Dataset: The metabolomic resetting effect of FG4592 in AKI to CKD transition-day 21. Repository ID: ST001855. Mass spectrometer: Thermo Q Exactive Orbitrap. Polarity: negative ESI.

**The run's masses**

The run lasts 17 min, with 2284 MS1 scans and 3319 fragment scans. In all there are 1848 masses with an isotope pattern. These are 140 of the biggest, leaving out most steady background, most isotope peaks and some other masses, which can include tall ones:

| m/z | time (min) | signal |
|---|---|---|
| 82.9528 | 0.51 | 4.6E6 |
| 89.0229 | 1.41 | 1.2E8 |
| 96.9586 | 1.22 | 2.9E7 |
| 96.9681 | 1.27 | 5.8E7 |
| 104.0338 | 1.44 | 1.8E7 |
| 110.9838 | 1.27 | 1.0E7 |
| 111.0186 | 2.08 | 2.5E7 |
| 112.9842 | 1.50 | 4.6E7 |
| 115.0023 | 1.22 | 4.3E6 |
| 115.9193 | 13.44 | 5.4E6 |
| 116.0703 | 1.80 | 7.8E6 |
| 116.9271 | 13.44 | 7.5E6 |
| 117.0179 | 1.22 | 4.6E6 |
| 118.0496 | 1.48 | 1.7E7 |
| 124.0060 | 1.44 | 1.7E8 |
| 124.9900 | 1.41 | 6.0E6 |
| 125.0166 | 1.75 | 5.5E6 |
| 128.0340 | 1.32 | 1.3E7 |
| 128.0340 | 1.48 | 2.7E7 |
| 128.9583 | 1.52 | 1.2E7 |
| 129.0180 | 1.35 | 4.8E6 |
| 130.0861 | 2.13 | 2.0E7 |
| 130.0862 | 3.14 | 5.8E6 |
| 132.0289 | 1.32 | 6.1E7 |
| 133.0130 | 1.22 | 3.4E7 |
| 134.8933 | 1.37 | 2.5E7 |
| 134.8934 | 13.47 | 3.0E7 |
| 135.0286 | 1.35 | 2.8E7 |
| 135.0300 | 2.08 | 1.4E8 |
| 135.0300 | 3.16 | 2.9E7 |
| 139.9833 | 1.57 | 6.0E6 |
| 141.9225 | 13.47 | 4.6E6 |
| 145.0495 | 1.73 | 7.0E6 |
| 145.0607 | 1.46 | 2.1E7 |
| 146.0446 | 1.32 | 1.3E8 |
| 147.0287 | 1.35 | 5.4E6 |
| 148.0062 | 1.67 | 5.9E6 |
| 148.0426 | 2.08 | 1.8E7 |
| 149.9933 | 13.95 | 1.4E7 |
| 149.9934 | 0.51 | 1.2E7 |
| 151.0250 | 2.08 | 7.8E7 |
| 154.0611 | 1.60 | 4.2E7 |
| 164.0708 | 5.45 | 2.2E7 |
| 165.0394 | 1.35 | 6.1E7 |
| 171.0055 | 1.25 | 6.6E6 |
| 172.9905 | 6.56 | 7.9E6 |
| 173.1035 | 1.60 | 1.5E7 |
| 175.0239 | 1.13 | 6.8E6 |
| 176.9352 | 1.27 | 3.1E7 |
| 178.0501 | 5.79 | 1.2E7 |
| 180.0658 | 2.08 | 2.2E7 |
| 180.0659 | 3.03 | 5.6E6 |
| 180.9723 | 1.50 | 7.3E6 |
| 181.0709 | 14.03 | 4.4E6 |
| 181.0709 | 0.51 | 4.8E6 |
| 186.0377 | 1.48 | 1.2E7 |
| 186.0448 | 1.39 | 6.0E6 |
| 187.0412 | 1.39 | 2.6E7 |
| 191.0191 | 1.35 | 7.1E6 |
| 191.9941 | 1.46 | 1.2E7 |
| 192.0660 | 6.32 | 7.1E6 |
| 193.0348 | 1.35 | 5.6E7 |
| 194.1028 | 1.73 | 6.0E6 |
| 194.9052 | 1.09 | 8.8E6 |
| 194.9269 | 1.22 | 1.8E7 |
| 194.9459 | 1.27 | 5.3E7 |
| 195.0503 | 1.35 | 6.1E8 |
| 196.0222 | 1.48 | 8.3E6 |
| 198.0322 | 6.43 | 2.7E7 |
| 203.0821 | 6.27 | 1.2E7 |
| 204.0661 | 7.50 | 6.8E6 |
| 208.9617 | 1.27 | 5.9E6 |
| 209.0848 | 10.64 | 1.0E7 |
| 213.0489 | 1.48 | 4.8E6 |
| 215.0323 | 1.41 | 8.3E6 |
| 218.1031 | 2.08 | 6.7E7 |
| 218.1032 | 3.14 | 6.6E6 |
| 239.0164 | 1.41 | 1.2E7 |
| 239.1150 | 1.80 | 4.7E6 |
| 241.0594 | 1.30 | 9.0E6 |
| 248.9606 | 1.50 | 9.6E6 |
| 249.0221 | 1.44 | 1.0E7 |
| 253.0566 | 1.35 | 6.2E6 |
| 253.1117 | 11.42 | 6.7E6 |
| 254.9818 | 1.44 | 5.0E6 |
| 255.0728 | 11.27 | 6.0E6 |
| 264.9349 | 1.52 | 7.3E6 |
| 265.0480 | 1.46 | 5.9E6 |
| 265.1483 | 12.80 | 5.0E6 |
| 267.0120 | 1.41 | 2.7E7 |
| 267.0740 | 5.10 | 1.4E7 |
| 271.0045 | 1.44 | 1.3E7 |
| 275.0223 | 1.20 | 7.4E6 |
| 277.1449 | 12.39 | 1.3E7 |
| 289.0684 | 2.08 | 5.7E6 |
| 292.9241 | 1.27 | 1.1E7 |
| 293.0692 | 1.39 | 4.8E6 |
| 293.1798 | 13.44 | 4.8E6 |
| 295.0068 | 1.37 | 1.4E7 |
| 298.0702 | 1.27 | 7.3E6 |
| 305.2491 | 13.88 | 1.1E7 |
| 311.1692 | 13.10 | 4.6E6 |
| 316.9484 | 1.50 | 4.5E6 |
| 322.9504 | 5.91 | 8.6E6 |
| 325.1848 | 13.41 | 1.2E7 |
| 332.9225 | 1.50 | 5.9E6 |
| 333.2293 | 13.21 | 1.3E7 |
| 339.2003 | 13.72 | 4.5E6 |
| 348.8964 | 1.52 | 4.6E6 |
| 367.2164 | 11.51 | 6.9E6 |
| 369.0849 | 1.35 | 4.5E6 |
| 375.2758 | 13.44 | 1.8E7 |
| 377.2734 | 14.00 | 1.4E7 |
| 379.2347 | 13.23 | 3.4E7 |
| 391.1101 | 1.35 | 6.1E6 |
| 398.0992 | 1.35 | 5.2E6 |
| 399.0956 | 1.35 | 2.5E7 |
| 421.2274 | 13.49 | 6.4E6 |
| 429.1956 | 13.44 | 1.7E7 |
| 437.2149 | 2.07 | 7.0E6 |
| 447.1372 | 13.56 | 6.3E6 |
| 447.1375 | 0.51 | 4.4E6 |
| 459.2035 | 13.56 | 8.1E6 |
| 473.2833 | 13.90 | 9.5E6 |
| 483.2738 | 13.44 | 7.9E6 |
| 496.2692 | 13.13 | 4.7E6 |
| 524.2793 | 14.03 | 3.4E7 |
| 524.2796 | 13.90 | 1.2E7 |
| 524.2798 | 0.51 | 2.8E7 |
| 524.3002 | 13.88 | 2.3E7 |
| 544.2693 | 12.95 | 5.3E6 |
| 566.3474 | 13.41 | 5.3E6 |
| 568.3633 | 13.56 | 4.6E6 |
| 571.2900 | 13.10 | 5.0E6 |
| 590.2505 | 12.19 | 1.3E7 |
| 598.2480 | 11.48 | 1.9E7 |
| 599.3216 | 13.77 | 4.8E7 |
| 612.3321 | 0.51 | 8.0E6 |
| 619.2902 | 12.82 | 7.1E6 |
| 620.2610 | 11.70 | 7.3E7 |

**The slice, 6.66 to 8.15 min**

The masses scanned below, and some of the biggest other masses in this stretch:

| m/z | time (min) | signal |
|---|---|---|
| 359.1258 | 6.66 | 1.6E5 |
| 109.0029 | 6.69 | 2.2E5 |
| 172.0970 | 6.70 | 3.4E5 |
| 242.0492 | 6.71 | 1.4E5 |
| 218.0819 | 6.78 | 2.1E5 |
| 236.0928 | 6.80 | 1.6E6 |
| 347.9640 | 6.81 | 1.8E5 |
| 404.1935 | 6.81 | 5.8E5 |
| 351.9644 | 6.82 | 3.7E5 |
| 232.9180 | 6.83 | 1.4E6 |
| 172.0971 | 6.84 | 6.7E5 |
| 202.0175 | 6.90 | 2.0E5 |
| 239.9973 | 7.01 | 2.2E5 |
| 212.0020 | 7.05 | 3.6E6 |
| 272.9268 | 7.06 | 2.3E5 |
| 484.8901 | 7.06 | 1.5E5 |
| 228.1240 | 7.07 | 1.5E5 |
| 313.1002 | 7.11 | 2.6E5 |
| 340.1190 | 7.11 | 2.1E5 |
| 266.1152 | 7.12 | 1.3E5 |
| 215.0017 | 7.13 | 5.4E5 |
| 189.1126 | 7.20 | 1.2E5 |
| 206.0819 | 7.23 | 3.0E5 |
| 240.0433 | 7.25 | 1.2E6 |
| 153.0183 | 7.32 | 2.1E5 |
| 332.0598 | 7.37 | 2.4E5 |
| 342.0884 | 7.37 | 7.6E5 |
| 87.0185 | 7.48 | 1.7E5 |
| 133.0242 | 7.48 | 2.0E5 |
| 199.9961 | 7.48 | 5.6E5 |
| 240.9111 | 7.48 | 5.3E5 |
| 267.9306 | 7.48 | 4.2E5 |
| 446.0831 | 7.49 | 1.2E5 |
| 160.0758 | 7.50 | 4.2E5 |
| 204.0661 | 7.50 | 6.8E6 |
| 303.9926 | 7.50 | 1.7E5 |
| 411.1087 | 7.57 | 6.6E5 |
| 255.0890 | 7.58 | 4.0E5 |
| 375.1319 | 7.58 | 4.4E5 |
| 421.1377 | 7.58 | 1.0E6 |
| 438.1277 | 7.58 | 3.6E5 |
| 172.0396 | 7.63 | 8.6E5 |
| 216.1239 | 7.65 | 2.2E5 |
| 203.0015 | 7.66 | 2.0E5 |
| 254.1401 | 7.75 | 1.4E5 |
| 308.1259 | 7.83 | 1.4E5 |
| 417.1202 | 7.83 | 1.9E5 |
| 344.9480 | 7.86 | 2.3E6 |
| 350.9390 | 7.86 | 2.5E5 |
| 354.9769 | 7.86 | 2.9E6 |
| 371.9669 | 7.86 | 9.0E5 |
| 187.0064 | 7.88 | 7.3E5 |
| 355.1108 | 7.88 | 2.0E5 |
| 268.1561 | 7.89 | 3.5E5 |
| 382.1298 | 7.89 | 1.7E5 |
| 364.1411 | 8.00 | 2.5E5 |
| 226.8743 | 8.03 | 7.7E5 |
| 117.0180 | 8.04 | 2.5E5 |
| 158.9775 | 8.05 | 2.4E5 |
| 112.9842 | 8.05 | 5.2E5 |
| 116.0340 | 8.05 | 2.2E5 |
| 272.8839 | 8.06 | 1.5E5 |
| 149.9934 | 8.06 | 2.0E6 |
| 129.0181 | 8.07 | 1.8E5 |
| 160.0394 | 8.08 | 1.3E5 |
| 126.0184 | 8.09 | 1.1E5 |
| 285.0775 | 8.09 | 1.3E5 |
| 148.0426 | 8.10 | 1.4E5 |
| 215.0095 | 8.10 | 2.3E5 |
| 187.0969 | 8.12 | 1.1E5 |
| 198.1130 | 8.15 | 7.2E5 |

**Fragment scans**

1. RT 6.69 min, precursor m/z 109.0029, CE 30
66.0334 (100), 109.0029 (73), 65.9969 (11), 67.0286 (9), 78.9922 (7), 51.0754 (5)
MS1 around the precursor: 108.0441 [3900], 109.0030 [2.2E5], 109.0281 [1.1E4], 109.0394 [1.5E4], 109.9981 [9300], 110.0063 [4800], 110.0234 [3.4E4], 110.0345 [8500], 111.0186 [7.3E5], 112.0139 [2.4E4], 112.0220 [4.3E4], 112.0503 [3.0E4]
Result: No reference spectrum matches. Formula: undetermined. Neutral losses: HNCO to 65.9969.

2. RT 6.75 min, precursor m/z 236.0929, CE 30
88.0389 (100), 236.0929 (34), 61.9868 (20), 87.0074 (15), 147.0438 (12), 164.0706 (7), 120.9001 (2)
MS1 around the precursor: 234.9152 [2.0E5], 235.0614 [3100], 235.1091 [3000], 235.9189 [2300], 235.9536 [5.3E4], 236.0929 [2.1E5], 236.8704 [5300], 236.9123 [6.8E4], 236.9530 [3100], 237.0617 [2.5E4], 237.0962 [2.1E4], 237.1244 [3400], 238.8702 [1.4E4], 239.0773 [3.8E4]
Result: The ion is C12H14NO4-. Likely class: Carboxylic acids and derivatives.
Fragment ions:
87.0074 = C3H3O3- (C9H11NO lost)
88.0389 = C3H6NO2- (C9H8O2 lost)
147.0438 = C9H7O2- (C3H7NO2 lost)
164.0706 = C9H10NO2- (C3H4O2 lost)
236.0929 = C12H14NO4- (precursor)

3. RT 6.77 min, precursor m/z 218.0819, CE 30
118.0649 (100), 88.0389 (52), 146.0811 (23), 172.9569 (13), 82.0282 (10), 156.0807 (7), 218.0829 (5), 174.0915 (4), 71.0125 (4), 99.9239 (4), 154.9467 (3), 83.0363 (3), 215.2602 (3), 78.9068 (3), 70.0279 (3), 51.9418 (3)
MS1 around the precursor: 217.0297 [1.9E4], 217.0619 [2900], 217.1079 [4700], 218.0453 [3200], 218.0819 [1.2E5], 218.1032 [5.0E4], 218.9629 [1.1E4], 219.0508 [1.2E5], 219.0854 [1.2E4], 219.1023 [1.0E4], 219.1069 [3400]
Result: Ion C12H12NO3-, likely [M-H]- of C12H13NO3; structure open.
Fragment ions:
82.0282 = C4H4NO- (C8H8O2 lost)
88.0389 = C3H6NO2- (C9H6O lost)
118.0649 = C8H8N- (C4H4O3 lost)
156.0807 = C11H10N- (CH2O3 lost)
174.0915 = C11H12NO- (CO2 lost)

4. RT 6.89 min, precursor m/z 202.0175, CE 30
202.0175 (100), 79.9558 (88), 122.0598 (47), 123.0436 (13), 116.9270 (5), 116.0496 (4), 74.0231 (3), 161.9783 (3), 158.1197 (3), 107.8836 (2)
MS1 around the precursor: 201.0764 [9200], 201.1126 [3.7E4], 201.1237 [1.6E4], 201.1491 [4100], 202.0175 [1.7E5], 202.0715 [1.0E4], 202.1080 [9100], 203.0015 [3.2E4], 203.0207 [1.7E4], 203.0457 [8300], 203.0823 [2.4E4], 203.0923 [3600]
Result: Ion C7H8NO4S-, likely [M-H]- of C7H9NO4S; structure open.
Fragment ions:
122.0598 = C7H8NO- (SO3 lost)
123.0436 = C7H7O2- (HNO2S lost)
202.0175 = C7H8NO4S- (precursor)
Structure candidates for C7H9NO4S [M-H]-, most likely first:
NCc1cccc(OS(=O)(=O)O)c1 (in silico): 7%
2-amino-p-cresol sulfate, Cc1ccc(OS(=O)(=O)O)cc1N: 4%
none of these: 89%

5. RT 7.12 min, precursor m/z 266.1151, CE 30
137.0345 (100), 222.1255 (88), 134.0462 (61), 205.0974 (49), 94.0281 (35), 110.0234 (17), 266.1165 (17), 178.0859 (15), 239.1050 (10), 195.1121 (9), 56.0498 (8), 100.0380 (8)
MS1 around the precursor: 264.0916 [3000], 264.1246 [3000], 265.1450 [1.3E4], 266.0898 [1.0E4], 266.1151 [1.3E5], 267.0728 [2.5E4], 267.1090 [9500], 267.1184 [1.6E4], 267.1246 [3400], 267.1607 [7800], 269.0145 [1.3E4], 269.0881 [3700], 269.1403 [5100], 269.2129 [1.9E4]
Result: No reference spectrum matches. Formula candidates: C10H21NO5P- 0.13. Neutral losses: CO2 to 222.1255. Fragments with one fitting formula: 56.0498 C3H6N-.

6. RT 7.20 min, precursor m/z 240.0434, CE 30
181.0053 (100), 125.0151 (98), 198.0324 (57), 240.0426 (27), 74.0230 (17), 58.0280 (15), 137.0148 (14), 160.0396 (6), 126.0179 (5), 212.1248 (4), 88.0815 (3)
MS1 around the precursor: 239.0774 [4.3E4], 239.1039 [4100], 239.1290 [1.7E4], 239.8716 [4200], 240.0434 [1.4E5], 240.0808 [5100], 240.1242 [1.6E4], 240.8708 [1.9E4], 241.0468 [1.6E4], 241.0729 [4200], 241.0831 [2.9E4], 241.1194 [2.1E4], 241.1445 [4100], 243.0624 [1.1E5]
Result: Ion C11H11ClNO3-, likely [M-H]- of C11H12ClNO3; structure open. Likely class: Carboxylic acids and derivatives.
Fragment ions:
58.0280 = C2H4NO- (C9H7ClO2 lost)
74.0230 = C2H4NO2- (C9H7ClO lost)
125.0151 = C7H6Cl- (C4H5NO3 lost)
137.0148 = C8H6Cl- (C3H5NO3 lost)
160.0396 = C9H6NO2- (C2H5ClO lost)
181.0053 = C9H6ClO2- (C2H5NO lost)
198.0324 = C9H9ClNO2- (C2H2O lost)
240.0426 = C11H11ClNO3- (precursor)
Structure candidates for C11H12ClNO3 [M-H]-, most likely first:
N-acetyl-4-chlorophenylalanine, CC(=O)NC(Cc1ccc(Cl)cc1)C(=O)O: 17%
2-acetamido-3-(2-chlorophenyl)propanoic acid, CC(=O)NC(Cc1ccccc1Cl)C(=O)O: 14%
2-acetamido-3-(3-chlorophenyl)propanoic acid, CC(=O)NC(Cc1cccc(Cl)c1)C(=O)O: 4%
none of these: 65%

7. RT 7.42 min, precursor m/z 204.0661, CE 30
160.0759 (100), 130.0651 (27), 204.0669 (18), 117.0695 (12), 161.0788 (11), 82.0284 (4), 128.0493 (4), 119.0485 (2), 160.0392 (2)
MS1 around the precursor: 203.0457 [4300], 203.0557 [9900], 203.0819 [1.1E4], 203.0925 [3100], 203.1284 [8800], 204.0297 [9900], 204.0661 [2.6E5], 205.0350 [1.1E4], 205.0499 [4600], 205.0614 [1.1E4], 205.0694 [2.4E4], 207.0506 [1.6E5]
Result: Ion C11H10NO3-, likely [M-H]- of C11H11NO3; structure open.
Fragment ions:
117.0695 = C9H9- (C2HNO3 lost)
130.0651 = C9H8N- (C2H2O3 lost)
160.0759 = C10H10NO- (CO2 lost)
204.0669 = C11H10NO3- (precursor)
Structure candidates for C11H11NO3 [M-H]-, most likely first:
N-Cinnamoylglycine, O=C(O)CNC(=O)C=Cc1ccccc1: 48%
none of these: 52%

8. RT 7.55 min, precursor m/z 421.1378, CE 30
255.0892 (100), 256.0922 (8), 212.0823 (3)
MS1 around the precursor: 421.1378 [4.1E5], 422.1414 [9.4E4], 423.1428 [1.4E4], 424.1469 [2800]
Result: The ion is C18H21N4O8-. Likely class: Pteridines and derivatives.

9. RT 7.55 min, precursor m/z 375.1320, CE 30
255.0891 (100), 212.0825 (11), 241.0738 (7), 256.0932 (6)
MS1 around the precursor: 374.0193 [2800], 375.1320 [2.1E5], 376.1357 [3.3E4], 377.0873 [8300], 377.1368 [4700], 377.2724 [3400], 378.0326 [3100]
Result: Elutes with scan 8, and the two masses fit one molecule, C17H20N4O6, as [M+HCOO]- there and [M-H]- here. [M-H]- of C17H20N4O6, probably Riboflavin, Cc1cc2nc3c(=O)[nH]c(=O)nc-3n(CC(O)C(O)C(O)CO)c2cc1C. Likely class: Pteridines and derivatives.
Fragment ions:
255.0891 = C13H11N4O2- from *Cn1c2nc(=O)[nH]c(=O)c-2nc2cc(C)c(C)cc21
Structure candidates for C17H20N4O6 [M-H]-, most likely first:
Riboflavin, Cc1cc2nc3c(=O)[nH]c(=O)nc-3n(CC(O)C(O)C(O)CO)c2cc1C: 79%
Cc1cc(CC(O)C(O)C(O)CO)c2nc3[nH]c(=O)[nH]c(=O)c3nc2c1C: 7%
Cc1cc2nc(-c3nnco3)c(=O)n(CC(O)C(O)C(O)CO)c2cc1C: 4%
none of these: 10%

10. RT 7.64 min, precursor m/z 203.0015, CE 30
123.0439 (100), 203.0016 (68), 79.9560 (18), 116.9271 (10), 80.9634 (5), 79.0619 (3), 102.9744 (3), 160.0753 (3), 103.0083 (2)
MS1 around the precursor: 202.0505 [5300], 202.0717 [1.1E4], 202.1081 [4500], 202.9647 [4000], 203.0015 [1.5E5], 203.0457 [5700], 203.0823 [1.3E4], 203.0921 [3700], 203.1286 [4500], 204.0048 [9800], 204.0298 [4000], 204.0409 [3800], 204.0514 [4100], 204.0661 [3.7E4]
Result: Ion C7H7O5S-, likely [M-H]- of C7H8O5S; structure open. Likely class: Organic sulfuric acids and derivatives.
Fragment ions:
80.9634 = HO3S- (C7H6O2 lost)
123.0439 = C7H7O2- (SO3 lost)
203.0016 = C7H7O5S- (precursor)

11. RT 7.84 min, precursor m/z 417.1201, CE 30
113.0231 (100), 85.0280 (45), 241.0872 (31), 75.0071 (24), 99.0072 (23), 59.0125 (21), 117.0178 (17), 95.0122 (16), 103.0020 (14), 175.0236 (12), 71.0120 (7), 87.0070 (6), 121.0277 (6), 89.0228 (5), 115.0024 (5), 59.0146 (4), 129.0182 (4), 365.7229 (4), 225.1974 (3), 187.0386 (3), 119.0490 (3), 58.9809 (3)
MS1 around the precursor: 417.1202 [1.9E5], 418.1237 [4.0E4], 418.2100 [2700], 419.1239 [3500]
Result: Ion C21H21O9-, likely [M-H]- of C21H22O9; structure open.
Fragment ions:
59.0125 = C2H3O2-
59.0146 = C2H3O2-
71.0120 = C3H3O2-
75.0071 = C2H3O3-
85.0280 = C4H5O2-
87.0070 = C3H3O3-
89.0228 = C3H5O3-
95.0122 = C5H3O2-
99.0072 = C4H3O3-
103.0020 = C3H3O4-
113.0231 = C5H5O3-
115.0024 = C4H3O4-
117.0178 = C4H5O4-
121.0277 = C7H5O2-
129.0182 = C5H5O4-
175.0236 = C6H7O6-
241.0872 = C15H13O3- (C6H8O6 lost)
Structure candidates for C21H22O9 [M-H]-, most likely first:
Equol 4'-O-glucuronide, O=C(O)C1OC(Oc2ccc(C3COc4cc(O)ccc4C3)cc2)C(O)C(O)C1O: 15%
Equol 7-O-glucuronide, O=C(O)C1OC(Oc2ccc3c(c2)OCC(c2ccc(O)cc2)C3)C(O)C(O)C1O: 13%
none of these: 72%

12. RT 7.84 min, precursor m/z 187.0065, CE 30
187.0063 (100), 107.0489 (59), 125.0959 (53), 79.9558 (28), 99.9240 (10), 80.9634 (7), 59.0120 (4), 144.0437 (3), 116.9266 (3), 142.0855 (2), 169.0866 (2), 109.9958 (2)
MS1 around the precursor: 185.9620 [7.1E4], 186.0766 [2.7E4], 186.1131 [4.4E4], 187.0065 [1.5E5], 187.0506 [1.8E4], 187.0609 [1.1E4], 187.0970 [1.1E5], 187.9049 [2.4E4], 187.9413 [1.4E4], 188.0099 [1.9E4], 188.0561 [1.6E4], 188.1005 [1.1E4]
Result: Ion C7H7O4S-, likely [M-H]- of C7H8O4S; structure open. Likely class: Organic sulfuric acids and derivatives.
Fragment ions:
59.0120 = C2H3O2- (C5H4O2S lost)
80.9634 = HO3S- (C7H6O lost)
107.0489 = C7H7O- (SO3 lost)
187.0063 = C7H7O4S- (precursor)
Structure candidates for C7H8O4S [M-H]-, most likely first:
o-cresol sulfate, Cc1ccccc1OS(=O)(=O)O: 10%
p-Cresol sulfate, Cc1ccc(OS(=O)(=O)O)cc1: 9%
(3-methylphenyl) hydrogen sulfate, Cc1cccc(OS(=O)(=O)O)c1: 4%
none of these: 77%

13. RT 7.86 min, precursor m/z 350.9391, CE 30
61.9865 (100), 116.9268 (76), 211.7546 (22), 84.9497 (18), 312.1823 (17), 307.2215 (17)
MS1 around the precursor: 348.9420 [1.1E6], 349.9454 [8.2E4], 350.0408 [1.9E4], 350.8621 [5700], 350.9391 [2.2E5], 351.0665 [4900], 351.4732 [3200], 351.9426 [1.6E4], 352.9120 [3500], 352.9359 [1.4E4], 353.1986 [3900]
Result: Likely inorganic or metal-containing ion.

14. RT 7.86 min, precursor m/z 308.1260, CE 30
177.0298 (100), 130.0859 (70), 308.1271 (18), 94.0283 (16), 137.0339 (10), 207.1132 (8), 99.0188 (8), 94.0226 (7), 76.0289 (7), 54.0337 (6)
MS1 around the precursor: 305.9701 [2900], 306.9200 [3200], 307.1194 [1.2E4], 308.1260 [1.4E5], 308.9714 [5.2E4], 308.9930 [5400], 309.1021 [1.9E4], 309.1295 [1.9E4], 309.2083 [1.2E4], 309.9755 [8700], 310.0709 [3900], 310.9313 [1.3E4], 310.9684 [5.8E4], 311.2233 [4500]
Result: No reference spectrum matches. Formula candidates: C14H18N3O5- 0.20. Fragments with one fitting formula: 54.0337 C3H4N-.

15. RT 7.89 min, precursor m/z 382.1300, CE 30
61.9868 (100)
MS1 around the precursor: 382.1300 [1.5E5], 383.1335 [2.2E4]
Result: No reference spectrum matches. Formula candidates: C21H20NO6- 0.36; C14H24NO11- 0.18.

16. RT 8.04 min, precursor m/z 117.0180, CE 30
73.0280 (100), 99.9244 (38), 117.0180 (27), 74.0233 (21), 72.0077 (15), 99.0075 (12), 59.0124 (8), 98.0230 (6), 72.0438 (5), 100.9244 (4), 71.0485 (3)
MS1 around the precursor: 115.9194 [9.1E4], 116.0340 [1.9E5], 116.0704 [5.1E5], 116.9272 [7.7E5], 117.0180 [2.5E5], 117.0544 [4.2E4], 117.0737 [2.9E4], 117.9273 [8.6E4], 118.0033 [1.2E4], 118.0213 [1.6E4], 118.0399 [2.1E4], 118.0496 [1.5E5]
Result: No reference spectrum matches. Formula: undetermined. Neutral losses: CO2 to 73.0280. Fragments with one fitting formula: 73.0280 C3H5O2-, 72.0077 C2H2NO2-, 59.0124 C2H3O2-. The spectrum may be mixed.

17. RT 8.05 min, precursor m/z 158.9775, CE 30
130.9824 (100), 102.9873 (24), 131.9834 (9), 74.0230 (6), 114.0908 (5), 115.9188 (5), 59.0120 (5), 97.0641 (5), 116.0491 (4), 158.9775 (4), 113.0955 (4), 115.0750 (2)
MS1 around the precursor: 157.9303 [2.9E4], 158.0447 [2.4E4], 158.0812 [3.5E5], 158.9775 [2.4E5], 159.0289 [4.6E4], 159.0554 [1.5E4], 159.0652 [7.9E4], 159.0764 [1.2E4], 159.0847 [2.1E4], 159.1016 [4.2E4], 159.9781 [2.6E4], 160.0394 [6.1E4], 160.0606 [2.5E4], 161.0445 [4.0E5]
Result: Likely magnesium adduct ion: MgC3H3O6-. A better scan would help confirm this.

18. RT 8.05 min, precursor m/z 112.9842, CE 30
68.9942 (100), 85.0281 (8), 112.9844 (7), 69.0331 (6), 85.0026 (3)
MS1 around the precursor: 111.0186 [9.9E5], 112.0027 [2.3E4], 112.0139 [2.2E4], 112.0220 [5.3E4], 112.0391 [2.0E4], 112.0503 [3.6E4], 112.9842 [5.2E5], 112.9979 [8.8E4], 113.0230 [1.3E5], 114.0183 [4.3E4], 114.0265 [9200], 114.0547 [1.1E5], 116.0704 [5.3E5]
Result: [M-H]- of C2HF3O2, probably Trifluoroacetic acid, O=C(O)C(F)(F)F. Likely class: Carboxylic acids and derivatives.
Fragment ions:
68.9942 = CF3- (CO2 lost)
112.9844 = C2F3O2- (precursor)
Structure candidates for C2HF3O2 [M-H]-, most likely first:
Trifluoroacetic acid, O=C(O)C(F)(F)F: 81%
none of these: 19%

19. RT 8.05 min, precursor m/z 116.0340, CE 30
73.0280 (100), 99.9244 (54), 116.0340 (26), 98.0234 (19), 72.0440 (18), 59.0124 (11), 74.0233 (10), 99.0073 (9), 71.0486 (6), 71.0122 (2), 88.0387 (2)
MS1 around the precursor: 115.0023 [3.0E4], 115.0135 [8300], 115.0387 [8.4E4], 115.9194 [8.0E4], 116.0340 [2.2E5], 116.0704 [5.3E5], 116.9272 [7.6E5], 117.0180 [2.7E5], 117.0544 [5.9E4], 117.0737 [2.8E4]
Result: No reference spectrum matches. Formula: undetermined. Neutral losses: HNCO to 73.0280. Fragments with one fitting formula: 74.0233 C2H4NO2-, 73.0280 C3H5O2-, 72.0440 C3H6NO-, 59.0124 C2H3O2-. The spectrum may be mixed.

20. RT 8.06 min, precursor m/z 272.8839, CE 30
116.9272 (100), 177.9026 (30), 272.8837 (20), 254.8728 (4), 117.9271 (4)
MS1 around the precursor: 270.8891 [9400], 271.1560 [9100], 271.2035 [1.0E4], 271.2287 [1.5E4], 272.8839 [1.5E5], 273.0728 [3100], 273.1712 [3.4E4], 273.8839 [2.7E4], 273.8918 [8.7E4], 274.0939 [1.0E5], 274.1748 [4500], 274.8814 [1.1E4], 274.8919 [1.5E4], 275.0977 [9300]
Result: Likely inorganic or metal-containing ion.

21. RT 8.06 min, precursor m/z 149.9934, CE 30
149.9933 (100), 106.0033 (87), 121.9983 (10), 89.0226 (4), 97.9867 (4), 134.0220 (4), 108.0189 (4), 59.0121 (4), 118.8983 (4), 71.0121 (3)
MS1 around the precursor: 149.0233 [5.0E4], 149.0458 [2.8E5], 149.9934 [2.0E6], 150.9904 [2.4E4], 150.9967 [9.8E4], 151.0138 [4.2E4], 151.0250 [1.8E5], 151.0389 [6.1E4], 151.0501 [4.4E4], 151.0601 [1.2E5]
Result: Ion C5N3O3-, likely [M-H]- of C5HN3O3; structure open.
Fragment ions:
106.0033 = C4N3O- (CO2 lost)
121.9983 = C4N3O2- (CO lost)
149.9933 = C5N3O3- (precursor)
Structure candidates for C5HN3O3 [M-H]-, most likely first:
[1,3]oxazolo[5,4-d]pyrimidine-2,5-dione, O=C1N=CC2=NC(=O)OC2=N1: 6%
[1,2]oxazolo[3,4-d]pyridazine-3,7-dione, O=C1N=NC=C2C(=O)ON=C12: 5%
none of these: 89%

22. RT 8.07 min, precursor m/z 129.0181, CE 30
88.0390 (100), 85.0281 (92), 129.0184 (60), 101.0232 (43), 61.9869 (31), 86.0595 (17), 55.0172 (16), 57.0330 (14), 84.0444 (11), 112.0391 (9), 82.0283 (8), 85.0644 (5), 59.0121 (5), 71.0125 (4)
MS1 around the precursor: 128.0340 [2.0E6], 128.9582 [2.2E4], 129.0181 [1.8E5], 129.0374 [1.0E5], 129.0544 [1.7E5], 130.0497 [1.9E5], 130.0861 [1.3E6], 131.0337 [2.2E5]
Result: Best ion formula, uncertain: C5H5O4-. May be an in-source fragment. The spectrum may be mixed.
Fragment ions:
55.0172 = C3H3O- (C2H2O3 lost)
57.0330 = C3H5O- (C2O3 lost)
59.0121 = C2H3O2- (C3H2O2 lost)
71.0125 = C3H3O2- (C2H2O2 lost)
85.0281 = C4H5O2- (CO2 lost)
101.0232 = C4H5O3- (CO lost)
129.0184 = C5H5O4- (precursor)

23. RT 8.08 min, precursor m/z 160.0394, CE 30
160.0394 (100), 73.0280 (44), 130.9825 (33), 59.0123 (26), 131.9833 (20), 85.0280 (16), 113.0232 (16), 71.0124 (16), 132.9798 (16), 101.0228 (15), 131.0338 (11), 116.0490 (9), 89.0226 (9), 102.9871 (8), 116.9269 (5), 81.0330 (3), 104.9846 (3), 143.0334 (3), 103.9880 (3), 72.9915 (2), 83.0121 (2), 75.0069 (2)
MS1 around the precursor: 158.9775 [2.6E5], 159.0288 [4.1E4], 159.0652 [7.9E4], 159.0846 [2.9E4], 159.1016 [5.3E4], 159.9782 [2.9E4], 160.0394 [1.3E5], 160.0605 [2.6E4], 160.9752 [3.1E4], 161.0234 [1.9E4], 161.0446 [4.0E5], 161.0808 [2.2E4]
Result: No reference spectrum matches. Formula: undetermined. Neutral losses: CO2 to 116.0490.

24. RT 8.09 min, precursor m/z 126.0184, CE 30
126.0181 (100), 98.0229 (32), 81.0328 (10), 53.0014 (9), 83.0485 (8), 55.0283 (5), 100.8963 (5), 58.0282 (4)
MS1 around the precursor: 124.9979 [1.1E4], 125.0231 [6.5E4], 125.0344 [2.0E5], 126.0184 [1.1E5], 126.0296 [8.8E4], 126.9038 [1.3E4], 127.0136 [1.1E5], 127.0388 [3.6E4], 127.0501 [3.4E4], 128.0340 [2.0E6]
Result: Ion C5H4NO3-, likely [M-H]- of C5H5NO3; structure open. The spectrum may be mixed.
Fragment ions:
53.0014 = C3HO- (C2H3NO2 lost)
98.0229 = C4H4NO2- (CO lost)
126.0181 = C5H4NO3- (precursor)

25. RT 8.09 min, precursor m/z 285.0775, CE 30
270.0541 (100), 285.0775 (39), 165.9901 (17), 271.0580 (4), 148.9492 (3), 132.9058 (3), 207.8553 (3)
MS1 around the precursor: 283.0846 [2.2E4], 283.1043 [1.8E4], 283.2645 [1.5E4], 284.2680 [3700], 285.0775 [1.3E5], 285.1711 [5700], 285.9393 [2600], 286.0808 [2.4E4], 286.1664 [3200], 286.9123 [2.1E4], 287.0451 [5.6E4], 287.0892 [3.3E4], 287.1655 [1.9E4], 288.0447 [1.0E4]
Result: Likely iron adduct ion: FeC13H20NONa-.

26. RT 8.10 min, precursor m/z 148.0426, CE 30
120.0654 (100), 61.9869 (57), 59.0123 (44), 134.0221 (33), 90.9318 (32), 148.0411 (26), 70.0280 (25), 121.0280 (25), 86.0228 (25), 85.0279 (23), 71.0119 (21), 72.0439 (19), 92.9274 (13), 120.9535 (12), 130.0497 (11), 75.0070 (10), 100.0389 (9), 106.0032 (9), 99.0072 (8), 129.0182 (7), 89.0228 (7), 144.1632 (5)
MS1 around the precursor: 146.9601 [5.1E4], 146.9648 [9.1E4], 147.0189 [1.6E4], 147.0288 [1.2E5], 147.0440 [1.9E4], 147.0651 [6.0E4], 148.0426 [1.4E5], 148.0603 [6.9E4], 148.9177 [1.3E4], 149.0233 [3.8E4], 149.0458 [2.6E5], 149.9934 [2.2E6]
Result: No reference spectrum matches. Formula: undetermined. Fragments with one fitting formula: 86.0228 C3H4NO2-, 72.0439 C3H6NO-, 71.0119 C3H3O2-, 70.0280 C3H4NO-, 59.0123 C2H3O2-.

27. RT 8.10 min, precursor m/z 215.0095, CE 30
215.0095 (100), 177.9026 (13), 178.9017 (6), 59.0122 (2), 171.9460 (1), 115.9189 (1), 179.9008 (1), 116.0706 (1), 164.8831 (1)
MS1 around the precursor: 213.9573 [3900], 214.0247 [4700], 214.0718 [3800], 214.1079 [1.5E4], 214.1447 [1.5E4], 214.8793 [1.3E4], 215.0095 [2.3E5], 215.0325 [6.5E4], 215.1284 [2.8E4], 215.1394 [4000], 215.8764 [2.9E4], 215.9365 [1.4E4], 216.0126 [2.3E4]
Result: Likely inorganic or metal-containing ion.

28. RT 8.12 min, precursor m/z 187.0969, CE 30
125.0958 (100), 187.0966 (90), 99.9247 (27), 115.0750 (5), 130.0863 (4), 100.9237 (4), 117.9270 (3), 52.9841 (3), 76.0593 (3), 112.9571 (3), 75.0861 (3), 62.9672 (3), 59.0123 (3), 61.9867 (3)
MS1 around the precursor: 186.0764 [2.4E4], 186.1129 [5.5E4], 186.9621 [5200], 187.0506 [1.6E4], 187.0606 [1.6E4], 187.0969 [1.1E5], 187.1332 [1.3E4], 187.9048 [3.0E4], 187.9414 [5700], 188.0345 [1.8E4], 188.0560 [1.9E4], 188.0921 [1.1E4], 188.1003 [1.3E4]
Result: [M-H]- of C9H16O4; best candidate, uncertain: Azelaic acid, O=C(O)CCCCCCCC(=O)O. Likely class: Fatty Acyls.
Fragment ions:
115.0750 = C6H11O2- (C3H4O2 lost)
125.0958 = C8H13O- (CH2O3 lost)
187.0966 = C9H15O4- (precursor)
Structure candidates for C9H16O4 [M-H]-, most likely first:
Azelaic acid, O=C(O)CCCCCCCC(=O)O: 53%
3-ethylheptanedioic acid, CCC(CCCC(=O)O)CC(=O)O: 6%
3,4-dimethylheptanedioic acid, CC(CCC(=O)O)C(C)CC(=O)O: 5%
none of these: 36%

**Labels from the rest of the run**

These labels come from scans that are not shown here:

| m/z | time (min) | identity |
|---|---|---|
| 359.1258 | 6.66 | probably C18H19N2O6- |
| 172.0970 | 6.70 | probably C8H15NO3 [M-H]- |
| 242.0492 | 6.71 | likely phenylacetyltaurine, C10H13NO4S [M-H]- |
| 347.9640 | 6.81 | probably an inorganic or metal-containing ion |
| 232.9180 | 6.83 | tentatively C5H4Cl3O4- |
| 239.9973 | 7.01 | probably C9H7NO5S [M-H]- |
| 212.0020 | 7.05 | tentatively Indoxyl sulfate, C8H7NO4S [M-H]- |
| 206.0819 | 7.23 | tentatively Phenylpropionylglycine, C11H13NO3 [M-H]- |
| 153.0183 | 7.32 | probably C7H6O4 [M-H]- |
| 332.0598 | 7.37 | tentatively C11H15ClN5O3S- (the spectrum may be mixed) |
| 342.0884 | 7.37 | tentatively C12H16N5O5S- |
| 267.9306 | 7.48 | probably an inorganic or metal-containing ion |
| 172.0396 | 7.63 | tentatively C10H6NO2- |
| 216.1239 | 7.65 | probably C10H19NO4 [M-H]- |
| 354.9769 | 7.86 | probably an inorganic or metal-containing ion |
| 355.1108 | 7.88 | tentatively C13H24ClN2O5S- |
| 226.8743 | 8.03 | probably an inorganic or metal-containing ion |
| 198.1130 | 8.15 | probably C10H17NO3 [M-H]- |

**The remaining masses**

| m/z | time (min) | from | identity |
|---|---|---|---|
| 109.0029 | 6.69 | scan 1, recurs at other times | unknown (perhaps background, or a peak's tail) |
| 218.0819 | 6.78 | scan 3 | probably C12H13NO3 [M-H]- |
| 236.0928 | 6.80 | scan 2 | C12H14NO4- |
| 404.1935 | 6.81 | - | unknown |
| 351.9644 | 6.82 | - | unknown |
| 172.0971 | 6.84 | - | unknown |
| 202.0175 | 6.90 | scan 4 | probably C7H9NO4S [M-H]- |
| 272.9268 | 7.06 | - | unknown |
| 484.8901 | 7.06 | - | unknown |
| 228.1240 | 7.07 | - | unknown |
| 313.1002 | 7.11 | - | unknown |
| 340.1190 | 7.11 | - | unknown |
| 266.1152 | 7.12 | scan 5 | unknown |
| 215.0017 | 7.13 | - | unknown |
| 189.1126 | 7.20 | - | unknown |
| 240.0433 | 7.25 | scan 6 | probably C11H12ClNO3 [M-H]- |
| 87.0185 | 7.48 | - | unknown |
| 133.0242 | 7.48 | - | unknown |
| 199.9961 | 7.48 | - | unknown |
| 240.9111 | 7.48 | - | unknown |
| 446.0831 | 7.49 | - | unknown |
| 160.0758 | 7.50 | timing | probably an in-source fragment of the molecule that gives 204.0661 (C11H11NO3) |
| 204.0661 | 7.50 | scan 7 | probably C11H11NO3 [M-H]- |
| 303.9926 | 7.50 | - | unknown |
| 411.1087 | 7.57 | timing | probably [M+Cl]- of the molecule that gives 375.1319 (likely Riboflavin) |
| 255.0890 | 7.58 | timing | probably an in-source fragment of the molecule that gives 375.1319 (likely Riboflavin) |
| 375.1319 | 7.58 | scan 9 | likely Riboflavin, C17H20N4O6 [M-H]- |
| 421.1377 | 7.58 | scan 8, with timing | probably [M+HCOO]- of the molecule that gives 375.1319 (likely Riboflavin) |
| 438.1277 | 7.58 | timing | probably [M+NO3]- of the molecule that gives 375.1319 (likely Riboflavin) |
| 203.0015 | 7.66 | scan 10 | probably C7H8O5S [M-H]- |
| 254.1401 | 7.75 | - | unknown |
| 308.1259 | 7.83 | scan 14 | unknown |
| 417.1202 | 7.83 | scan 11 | probably C21H22O9 [M-H]- |
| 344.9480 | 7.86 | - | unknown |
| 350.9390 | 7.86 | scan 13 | probably an inorganic or metal-containing ion |
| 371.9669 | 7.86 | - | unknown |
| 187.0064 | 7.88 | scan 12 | probably C7H8O4S [M-H]- |
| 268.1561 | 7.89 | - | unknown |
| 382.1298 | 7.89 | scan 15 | unknown |
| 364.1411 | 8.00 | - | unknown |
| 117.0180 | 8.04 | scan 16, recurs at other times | unknown (perhaps background, or a peak's tail) |
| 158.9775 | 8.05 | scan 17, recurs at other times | probably a magnesium adduct ion (perhaps background, or a peak's tail) |
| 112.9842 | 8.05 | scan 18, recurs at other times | likely Trifluoroacetic acid, C2HF3O2 [M-H]-, usually a lab contaminant (perhaps background, or a peak's tail) |
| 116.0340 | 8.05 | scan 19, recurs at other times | unknown (perhaps background, or a peak's tail) |
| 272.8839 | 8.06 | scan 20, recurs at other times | probably an inorganic or metal-containing ion (perhaps background, or a peak's tail) |
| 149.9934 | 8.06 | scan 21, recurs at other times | probably C5HN3O3 [M-H]- (perhaps background, or a peak's tail) |
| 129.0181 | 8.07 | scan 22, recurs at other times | tentatively C5H5O4- (the spectrum may be mixed) (perhaps background, or a peak's tail) |
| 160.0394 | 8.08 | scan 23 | unknown |
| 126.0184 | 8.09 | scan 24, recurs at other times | probably C5H5NO3 [M-H]- (the spectrum may be mixed) (perhaps background, or a peak's tail) |
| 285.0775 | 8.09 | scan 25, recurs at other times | probably an iron adduct ion (perhaps background, or a peak's tail) |
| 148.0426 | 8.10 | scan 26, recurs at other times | unknown (perhaps background, or a peak's tail) |
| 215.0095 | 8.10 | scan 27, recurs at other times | probably an inorganic or metal-containing ion (perhaps background, or a peak's tail) |
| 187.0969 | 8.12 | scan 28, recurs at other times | tentatively Azelaic acid, C9H16O4 [M-H]- (perhaps background, or a peak's tail) |

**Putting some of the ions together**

- At 7.50 min, 2 masses probably come from one molecule, C11H11NO3: 204.0661 [M-H]- and 160.0758 fragment.
- At 7.58 min, 5 masses probably come from one molecule, likely Riboflavin (C17H20N4O6): 375.1319 [M-H]-, 421.1377 [M+HCOO]-, 411.1087 [M+Cl]-, 438.1277 [M+NO3]- and 255.0890 fragment.